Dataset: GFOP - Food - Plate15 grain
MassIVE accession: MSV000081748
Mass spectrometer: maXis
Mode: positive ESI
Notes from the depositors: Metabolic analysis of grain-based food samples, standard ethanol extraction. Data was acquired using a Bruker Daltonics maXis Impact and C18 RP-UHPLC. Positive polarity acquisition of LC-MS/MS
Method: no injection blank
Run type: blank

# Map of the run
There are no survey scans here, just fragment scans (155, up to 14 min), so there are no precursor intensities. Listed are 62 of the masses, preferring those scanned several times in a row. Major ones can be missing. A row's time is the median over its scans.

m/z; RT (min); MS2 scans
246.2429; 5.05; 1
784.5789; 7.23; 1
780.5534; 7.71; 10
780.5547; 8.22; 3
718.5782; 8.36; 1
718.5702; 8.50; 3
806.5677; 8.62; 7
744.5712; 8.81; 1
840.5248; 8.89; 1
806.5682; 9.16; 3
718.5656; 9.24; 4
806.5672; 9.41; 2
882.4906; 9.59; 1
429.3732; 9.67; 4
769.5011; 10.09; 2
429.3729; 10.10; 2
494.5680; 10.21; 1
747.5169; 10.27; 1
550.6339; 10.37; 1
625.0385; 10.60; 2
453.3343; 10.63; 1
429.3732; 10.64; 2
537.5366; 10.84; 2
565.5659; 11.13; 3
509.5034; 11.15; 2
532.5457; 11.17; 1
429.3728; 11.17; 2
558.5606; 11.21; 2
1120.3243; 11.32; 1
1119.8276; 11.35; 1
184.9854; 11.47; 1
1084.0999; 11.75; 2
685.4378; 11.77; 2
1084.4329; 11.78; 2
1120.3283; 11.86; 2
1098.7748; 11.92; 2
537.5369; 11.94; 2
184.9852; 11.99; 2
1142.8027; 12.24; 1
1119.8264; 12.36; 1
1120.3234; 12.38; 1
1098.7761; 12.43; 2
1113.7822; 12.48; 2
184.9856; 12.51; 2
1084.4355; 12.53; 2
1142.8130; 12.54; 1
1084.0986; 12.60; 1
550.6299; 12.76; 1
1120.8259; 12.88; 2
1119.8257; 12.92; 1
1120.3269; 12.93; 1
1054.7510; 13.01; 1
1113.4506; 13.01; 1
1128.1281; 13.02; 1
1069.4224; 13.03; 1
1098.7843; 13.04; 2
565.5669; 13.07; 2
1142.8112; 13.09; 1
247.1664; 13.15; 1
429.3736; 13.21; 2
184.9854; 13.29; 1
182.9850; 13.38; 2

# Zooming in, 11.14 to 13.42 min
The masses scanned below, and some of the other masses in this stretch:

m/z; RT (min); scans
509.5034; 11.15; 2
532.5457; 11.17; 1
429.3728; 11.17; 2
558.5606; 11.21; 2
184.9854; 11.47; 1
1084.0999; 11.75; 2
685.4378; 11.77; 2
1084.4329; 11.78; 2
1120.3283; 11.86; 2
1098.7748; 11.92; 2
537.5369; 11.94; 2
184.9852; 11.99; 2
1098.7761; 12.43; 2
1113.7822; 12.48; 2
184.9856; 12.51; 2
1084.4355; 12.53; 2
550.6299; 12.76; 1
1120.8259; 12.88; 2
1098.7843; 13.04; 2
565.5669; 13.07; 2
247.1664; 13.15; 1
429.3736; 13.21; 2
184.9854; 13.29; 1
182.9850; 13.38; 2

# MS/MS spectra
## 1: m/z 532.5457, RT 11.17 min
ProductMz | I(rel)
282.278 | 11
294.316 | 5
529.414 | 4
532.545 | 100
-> Ion formula probably C36H70NO+.
Peak formulas, by exact mass: 282.278 C18H36NO+; 294.316 C20H40N+; 532.545 C36H70NO+ precursor

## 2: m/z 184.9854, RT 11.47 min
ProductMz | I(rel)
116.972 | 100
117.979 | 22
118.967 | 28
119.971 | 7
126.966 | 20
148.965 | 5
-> Reads as inorganic or metal-containing ion.

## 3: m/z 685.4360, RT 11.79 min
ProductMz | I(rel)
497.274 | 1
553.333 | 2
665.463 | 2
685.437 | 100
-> Ion formula probably C42H63NaO4P+. This ion alone may not settle the call.

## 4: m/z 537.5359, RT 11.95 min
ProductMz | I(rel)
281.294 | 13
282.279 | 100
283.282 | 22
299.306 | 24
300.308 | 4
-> [M+H]+ of C34H68N2O2; a weak lead is N-[2-(hexadecanoylamino)ethyl]hexadecanamide, CCCCCCCCCCCCCCCC(=O)NCCNC(=O)CCCCCCCCCCCCCCC or something close to it. Likely class: Fatty Acyls.
Peak formulas, by exact mass: 281.294 C18H37N2+; 282.279 C18H36NO+; 299.306 C18H39N2O+

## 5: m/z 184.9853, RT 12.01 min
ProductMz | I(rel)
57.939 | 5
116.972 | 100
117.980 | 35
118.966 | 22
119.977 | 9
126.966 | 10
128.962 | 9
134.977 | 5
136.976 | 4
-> Reads as inorganic or metal-containing ion.

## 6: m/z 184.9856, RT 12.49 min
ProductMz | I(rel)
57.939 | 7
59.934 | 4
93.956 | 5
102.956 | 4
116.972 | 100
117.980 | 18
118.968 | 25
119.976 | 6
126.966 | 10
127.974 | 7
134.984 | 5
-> Reads as inorganic or metal-containing ion.

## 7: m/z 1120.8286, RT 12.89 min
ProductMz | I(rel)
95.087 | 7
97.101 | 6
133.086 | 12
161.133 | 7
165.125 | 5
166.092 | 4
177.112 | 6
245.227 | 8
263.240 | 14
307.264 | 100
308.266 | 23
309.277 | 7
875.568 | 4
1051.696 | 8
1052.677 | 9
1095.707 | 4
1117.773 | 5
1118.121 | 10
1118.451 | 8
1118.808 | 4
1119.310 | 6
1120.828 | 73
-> Formula: undetermined. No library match.

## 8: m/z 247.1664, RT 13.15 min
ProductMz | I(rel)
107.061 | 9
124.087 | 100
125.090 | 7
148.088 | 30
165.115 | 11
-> Ion formula probably C12H19N6+.
Peak formulas, by exact mass: 107.061 C6H7N2+ loss of C6H12N4; 124.087 C6H10N3+ loss of C6H9N3; 148.088 C8H10N3+ loss of C4H9N3

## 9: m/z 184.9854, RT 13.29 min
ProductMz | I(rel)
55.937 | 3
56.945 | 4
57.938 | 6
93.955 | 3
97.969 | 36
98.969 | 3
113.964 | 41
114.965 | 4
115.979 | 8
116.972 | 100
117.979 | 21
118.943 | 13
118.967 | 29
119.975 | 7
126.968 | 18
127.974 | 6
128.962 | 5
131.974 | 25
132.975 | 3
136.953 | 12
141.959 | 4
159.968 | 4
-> Reads as inorganic or metal-containing ion.

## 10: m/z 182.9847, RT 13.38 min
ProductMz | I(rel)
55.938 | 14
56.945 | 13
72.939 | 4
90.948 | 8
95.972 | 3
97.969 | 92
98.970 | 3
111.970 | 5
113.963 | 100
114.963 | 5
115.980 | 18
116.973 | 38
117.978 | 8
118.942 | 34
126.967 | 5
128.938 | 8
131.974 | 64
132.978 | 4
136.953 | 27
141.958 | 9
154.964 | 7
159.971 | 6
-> Reads as inorganic or metal-containing ion.

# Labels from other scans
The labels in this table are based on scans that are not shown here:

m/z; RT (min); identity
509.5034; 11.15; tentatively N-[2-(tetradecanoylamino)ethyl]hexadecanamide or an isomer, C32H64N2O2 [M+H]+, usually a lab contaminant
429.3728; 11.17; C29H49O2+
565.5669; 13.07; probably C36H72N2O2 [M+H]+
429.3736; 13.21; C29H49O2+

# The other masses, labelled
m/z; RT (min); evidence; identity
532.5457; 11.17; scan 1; tentatively C36H70NO+
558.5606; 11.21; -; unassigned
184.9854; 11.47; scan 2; probably an inorganic or metal-containing ion
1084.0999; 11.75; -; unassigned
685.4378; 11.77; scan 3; tentatively C42H63NaO4P+
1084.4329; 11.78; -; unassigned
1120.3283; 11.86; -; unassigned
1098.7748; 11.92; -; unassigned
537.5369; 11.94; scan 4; tentatively N-[2-(hexadecanoylamino)ethyl]hexadecanamide or an isomer, C34H68N2O2 [M+H]+, usually a lab contaminant
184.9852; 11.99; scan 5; probably an inorganic or metal-containing ion
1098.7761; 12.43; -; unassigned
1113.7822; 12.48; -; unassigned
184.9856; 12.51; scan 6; probably an inorganic or metal-containing ion
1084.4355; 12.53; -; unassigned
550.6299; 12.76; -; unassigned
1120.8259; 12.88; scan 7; unassigned
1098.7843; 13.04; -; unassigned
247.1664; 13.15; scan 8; tentatively C12H19N6+
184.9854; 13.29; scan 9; probably an inorganic or metal-containing ion
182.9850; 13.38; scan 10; probably an inorganic or metal-containing ion